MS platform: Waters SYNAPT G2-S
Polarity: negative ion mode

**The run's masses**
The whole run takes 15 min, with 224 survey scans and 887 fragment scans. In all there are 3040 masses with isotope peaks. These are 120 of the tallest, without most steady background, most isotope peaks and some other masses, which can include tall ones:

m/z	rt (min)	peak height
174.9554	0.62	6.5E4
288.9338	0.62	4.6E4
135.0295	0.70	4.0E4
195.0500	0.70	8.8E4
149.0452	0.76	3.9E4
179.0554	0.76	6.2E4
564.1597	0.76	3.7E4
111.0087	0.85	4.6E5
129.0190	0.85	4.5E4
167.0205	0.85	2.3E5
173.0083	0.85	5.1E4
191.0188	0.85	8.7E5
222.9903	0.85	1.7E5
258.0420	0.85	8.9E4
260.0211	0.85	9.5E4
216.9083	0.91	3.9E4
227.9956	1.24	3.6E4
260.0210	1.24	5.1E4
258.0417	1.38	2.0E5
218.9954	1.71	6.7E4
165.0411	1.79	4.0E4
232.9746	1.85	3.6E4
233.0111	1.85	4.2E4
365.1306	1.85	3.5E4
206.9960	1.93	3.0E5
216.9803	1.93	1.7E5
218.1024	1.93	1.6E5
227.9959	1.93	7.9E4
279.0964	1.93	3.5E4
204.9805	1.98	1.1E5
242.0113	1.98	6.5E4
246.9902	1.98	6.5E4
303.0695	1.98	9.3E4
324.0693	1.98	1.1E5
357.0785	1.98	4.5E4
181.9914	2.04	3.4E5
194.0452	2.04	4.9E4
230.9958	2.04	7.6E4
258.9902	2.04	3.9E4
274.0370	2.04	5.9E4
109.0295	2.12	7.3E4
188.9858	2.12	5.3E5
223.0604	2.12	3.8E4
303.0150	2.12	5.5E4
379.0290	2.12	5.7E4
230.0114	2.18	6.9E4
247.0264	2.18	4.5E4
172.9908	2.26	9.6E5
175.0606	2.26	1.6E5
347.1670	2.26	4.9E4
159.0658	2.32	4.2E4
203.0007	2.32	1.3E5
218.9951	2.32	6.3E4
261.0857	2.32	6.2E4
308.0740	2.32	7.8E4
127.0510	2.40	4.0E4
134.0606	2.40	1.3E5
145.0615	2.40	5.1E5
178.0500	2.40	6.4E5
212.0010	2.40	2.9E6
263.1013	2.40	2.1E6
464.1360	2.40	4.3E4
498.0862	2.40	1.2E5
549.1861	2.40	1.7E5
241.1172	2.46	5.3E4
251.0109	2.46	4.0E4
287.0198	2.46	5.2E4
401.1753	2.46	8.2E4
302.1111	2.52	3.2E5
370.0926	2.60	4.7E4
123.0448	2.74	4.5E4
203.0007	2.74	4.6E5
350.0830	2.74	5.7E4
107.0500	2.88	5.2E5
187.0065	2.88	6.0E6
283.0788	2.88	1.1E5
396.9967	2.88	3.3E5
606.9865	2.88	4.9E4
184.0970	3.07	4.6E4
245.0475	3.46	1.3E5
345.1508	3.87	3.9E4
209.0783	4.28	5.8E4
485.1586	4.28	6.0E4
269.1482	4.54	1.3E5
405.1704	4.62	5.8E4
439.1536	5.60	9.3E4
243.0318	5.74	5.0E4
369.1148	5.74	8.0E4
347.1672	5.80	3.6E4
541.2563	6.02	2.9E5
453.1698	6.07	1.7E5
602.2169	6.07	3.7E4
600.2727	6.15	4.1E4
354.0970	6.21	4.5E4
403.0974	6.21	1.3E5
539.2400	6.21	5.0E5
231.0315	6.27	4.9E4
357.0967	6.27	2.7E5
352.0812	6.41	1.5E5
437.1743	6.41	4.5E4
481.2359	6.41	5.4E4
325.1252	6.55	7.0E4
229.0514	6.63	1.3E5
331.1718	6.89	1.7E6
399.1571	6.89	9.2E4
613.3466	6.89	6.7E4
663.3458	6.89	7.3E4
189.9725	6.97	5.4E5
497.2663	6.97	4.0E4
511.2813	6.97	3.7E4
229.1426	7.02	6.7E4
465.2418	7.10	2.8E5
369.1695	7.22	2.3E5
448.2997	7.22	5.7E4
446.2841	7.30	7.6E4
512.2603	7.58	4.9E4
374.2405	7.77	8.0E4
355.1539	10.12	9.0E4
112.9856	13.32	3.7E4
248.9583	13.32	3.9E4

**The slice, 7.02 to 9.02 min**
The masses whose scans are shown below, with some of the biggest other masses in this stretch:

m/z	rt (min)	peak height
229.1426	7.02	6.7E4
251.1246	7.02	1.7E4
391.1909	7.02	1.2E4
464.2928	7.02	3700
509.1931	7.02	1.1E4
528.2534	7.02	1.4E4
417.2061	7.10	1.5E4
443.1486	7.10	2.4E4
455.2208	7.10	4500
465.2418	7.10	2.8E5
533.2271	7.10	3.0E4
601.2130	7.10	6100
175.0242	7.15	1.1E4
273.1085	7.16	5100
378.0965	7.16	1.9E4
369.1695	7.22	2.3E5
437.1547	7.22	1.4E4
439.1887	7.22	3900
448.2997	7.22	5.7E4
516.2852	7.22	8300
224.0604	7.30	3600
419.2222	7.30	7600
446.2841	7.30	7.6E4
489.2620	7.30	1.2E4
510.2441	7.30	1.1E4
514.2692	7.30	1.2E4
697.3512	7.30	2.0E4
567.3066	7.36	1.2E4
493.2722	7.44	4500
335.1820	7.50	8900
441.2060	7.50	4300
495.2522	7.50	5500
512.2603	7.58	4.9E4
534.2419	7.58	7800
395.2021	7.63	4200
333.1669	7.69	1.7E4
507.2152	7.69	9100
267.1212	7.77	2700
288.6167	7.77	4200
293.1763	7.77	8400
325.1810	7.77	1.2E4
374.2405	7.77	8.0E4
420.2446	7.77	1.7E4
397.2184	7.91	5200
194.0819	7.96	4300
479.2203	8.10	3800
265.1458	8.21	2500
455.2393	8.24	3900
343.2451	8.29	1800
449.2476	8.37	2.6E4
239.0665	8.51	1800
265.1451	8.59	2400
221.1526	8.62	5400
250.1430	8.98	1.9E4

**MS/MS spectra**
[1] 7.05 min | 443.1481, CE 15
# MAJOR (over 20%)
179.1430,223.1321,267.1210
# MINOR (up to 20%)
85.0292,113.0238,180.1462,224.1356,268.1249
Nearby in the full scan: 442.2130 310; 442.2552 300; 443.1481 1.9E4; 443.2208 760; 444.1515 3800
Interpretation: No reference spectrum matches. No confident formula.

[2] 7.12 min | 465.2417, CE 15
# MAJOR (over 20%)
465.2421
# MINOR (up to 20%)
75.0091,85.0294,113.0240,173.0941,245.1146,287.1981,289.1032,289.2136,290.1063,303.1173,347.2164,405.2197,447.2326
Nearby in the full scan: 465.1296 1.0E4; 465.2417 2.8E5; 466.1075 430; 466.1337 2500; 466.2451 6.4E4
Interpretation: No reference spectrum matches. Candidate ion formulas, none certain: C24H37N2O5S-, score 0.63. If right, neutral C24H38N2O5S, [M-H]-. Under C24H37N2O5S-: fragments: 447.2326 C24H35N2O4S-, 405.2197 C22H33N2O3S-, 347.2164 C20H31N2OS-, 303.1173 C16H19N2O2S-, 289.2136 C14H29N2O4-, 289.1032 C15H17N2O2S-, 287.1981 C14H27N2O4-, 245.1146 C10H17N2O5-, 173.0941 C7H13N2O3-, 113.0240 C5H5O3-, 85.0294 C4H5O2-, 75.0091 C2H3O3-. Mass differences fit H2O to 447.2326, C2H4O2 to 405.2197.

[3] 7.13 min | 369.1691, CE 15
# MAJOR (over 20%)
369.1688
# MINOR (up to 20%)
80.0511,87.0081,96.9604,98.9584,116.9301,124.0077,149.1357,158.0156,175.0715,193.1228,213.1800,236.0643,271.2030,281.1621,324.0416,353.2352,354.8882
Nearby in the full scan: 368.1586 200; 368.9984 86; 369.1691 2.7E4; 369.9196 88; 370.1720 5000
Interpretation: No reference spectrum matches. Candidate ion formulas, none certain: C14H29N2O7S-, score 0.15.

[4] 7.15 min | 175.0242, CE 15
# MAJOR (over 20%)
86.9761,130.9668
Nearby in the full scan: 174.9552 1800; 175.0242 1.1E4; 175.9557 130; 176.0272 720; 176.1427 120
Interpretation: Best ion formula, uncertain: C6H7O6-. May be an in-source fragment. Some main peaks are unassigned, so the spectrum may be mixed.

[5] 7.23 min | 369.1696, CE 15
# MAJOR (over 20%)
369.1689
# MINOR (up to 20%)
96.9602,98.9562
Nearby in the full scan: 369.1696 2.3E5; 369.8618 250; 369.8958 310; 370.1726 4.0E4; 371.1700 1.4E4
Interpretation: Best ion formula, uncertain: C22H25O5-. May be an in-source fragment.

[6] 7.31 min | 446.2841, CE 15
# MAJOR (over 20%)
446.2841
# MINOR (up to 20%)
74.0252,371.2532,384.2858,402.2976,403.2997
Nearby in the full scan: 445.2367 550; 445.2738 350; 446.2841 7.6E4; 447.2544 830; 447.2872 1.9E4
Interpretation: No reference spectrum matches. No confident formula. Mass differences fit CO2 to 402.2976, C2H5NO2 to 371.2532.

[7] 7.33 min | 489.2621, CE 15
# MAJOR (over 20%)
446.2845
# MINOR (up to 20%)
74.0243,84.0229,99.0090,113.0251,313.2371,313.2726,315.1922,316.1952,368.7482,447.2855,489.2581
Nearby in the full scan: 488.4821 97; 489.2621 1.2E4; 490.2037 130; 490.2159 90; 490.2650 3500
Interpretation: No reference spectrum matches. No confident formula.

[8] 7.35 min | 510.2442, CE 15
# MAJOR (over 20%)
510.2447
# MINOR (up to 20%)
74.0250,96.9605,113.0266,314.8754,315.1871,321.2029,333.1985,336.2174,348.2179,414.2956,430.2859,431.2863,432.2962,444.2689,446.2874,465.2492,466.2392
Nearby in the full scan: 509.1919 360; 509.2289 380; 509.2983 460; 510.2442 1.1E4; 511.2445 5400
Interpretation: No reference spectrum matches. No confident formula. Mass differences fit SO3 to 430.2859.

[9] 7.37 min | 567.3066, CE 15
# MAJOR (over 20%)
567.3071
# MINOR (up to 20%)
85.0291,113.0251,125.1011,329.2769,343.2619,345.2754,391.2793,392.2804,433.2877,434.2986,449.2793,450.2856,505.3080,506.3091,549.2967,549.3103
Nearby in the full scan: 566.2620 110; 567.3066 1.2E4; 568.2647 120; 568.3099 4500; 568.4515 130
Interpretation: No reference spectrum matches. No confident formula. Mass differences fit H2O to 549.2967.

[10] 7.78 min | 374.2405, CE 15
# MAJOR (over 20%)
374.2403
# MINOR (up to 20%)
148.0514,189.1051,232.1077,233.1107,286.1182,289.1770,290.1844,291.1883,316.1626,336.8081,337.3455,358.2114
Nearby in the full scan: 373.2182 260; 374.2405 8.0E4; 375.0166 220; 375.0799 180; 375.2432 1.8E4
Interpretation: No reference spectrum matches. No confident formula.

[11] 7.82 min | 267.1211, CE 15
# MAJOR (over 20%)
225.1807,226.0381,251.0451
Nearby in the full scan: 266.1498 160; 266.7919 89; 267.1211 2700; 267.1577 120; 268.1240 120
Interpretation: Composition C14H19O5-; not identified further. A better scan would help confirm this. Some main peaks are unassigned, so the spectrum may be mixed.

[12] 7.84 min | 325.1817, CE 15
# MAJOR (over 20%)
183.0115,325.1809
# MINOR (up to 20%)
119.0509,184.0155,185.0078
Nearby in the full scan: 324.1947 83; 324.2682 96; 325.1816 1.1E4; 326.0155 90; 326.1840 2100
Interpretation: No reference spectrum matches. Candidate ion formulas, none certain: C18H29O3S-, score 0.28.

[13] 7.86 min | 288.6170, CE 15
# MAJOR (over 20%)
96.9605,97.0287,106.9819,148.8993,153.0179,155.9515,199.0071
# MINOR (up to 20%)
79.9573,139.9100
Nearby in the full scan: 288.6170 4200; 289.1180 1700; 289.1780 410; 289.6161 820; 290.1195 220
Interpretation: Likely multiply charged ion. Another ion of the same compound would help confirm this.

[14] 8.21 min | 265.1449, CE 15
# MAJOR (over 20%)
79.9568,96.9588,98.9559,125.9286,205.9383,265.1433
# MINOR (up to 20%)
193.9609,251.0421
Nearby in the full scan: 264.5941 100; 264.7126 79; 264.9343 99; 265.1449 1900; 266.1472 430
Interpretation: Best ion formula, uncertain: C15H21O4-. A better scan would help confirm this. Some main peaks are unassigned, so the spectrum may be mixed.

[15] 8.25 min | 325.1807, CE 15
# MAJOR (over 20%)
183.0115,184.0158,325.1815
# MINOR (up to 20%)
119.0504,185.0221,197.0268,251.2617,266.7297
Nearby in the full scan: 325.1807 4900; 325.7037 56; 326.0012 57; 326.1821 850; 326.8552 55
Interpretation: Likely iron adduct ion: FeC12H33N2O4-.

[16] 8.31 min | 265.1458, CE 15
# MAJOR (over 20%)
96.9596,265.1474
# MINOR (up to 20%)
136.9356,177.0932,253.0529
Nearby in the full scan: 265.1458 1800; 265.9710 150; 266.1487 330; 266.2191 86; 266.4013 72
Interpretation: Best ion formula, uncertain: C12H25O4S-. A better scan would help confirm this.

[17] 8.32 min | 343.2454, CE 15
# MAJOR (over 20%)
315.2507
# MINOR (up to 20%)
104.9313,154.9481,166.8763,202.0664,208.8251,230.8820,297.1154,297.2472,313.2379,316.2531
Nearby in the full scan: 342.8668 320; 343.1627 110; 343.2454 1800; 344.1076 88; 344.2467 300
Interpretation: Composition C19H35O5-; not identified further. A better scan would help confirm this.

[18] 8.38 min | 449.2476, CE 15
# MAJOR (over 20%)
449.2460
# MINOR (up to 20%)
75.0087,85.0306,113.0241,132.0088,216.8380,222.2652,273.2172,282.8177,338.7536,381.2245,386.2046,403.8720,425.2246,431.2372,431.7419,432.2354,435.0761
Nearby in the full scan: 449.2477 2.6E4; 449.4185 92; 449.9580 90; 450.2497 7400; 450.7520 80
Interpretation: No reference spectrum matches. Candidate ion formulas, none certain: C20H37N2O9-, score 0.21. Mass differences fit H2O to 431.2372, C6H8O6 to 273.2172.

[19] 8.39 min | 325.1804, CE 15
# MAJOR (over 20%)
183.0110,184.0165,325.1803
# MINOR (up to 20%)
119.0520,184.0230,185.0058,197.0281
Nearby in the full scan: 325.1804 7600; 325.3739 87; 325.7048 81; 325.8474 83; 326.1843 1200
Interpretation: Likely iron adduct ion: FeC12H33N2O4-.

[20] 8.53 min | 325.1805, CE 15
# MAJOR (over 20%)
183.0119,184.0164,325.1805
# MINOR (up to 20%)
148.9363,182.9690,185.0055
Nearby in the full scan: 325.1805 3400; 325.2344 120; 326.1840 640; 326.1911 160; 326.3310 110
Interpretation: Likely iron adduct ion: FeC12H33N2O4-.

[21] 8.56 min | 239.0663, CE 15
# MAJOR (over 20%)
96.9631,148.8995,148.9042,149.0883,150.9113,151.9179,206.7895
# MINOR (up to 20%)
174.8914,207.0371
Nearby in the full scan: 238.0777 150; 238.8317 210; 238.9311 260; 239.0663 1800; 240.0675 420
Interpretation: Composition C10H11N2O5-; not identified further. A better scan would help confirm this. Some main peaks are unassigned, so the spectrum may be mixed.

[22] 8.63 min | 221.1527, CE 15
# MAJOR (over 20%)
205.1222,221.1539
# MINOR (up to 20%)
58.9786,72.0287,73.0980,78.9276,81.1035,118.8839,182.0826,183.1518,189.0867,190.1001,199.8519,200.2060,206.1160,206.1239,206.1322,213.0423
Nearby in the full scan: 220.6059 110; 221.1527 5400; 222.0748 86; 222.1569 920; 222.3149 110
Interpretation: C14H21O2-; most likely C14H22O2 as [M-H]-. No structure assigned. A better scan would help confirm this.
Chance of each structure for C14H22O2 [M-H]-: 2,5-Di-tert-butylhydroquinone, CC(C)(C)c1cc(O)c(C(C)(C)C)cc1O (0.35); 2,6-Di-tert-butylhydroquinone, CC(C)(C)c1cc(O)cc(C(C)(C)C)c1O (0.08); not listed (0.57)
Peak formulas, by exact mass: 205.1222 C13H17O2- (loss of CH4); 221.1539 C14H21O2- (precursor)

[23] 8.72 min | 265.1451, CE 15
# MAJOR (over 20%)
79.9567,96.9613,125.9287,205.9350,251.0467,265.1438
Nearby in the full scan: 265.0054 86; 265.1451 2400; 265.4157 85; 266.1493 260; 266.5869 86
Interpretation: Best ion formula, uncertain: C12H25O4S-. A better scan would help confirm this.
Chance of each structure for C12H26O4S [M-H]-: Dodecyl sulfate, CCCCCCCCCCCCOS(=O)(=O)O (0.19); dodecan-4-yl hydrogen sulfate, CCCCCCCCC(CCC)OS(=O)(=O)O (0.03); dodecan-5-yl hydrogen sulfate, CCCCCCCC(CCCC)OS(=O)(=O)O (0.03); not listed (0.75)
Peak formulas, by exact mass: 96.9613 HO4S-

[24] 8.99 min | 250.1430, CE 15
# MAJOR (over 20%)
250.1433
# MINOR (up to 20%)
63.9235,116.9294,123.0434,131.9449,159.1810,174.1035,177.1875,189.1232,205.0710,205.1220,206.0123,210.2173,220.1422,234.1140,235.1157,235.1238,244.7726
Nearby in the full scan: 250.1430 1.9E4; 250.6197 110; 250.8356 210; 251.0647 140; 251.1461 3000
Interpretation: [M-H]- of C14H21NO3; best candidate, uncertain: 2,6-Di-tert-butyl-4-nitrophenol, CC(C)(C)c1cc([N+](=O)[O-])cc(C(C)(C)C)c1O.

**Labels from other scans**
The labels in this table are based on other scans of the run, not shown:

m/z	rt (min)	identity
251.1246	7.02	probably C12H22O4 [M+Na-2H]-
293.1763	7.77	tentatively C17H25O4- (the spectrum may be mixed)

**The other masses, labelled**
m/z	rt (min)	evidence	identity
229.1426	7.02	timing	probably [M-H]- of the molecule that gives 251.1246 (C12H22O4)
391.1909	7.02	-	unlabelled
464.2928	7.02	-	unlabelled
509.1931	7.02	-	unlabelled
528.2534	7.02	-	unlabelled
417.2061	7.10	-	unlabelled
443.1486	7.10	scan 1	unlabelled
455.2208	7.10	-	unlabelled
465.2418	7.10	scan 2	unlabelled
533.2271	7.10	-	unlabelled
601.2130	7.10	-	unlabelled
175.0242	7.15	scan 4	tentatively C6H7O6- (the spectrum may be mixed)
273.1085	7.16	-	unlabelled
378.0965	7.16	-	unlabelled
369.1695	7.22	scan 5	tentatively C22H25O5-
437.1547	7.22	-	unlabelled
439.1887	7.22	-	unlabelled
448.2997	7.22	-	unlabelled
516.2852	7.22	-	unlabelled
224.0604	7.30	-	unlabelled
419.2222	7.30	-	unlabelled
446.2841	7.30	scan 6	unlabelled
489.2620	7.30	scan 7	unlabelled
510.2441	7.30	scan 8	unlabelled
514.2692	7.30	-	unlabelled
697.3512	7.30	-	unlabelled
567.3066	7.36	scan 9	unlabelled
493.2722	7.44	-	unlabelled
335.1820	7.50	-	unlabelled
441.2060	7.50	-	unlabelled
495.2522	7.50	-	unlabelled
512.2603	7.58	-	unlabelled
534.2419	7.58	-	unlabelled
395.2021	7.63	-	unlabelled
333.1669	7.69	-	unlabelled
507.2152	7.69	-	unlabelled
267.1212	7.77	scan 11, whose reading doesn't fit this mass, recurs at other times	unlabelled (perhaps background, or a peak's tail)
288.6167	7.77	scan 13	probably a multiply charged ion
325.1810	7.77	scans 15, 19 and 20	probably an iron adduct ion
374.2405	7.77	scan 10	unlabelled
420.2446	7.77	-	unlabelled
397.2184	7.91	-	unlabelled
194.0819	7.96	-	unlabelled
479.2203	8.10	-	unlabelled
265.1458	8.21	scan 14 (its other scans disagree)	tentatively C15H21O4- (the spectrum may be mixed)
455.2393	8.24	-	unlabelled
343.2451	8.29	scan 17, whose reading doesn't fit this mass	unlabelled
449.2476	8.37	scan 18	unlabelled
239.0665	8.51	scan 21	probably C10H11N2O5- (the spectrum may be mixed)
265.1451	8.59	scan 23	tentatively C12H25O4S-
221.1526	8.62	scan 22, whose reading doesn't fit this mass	unlabelled
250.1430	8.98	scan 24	tentatively 2,6-Di-tert-butyl-4-nitrophenol, C14H21NO3 [M-H]-, usually a lab contaminant

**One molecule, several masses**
- At 7.02 min, 2 masses probably come from one molecule, C12H22O4: 251.1246 [M+Na-2H]- and 229.1426 [M-H]-.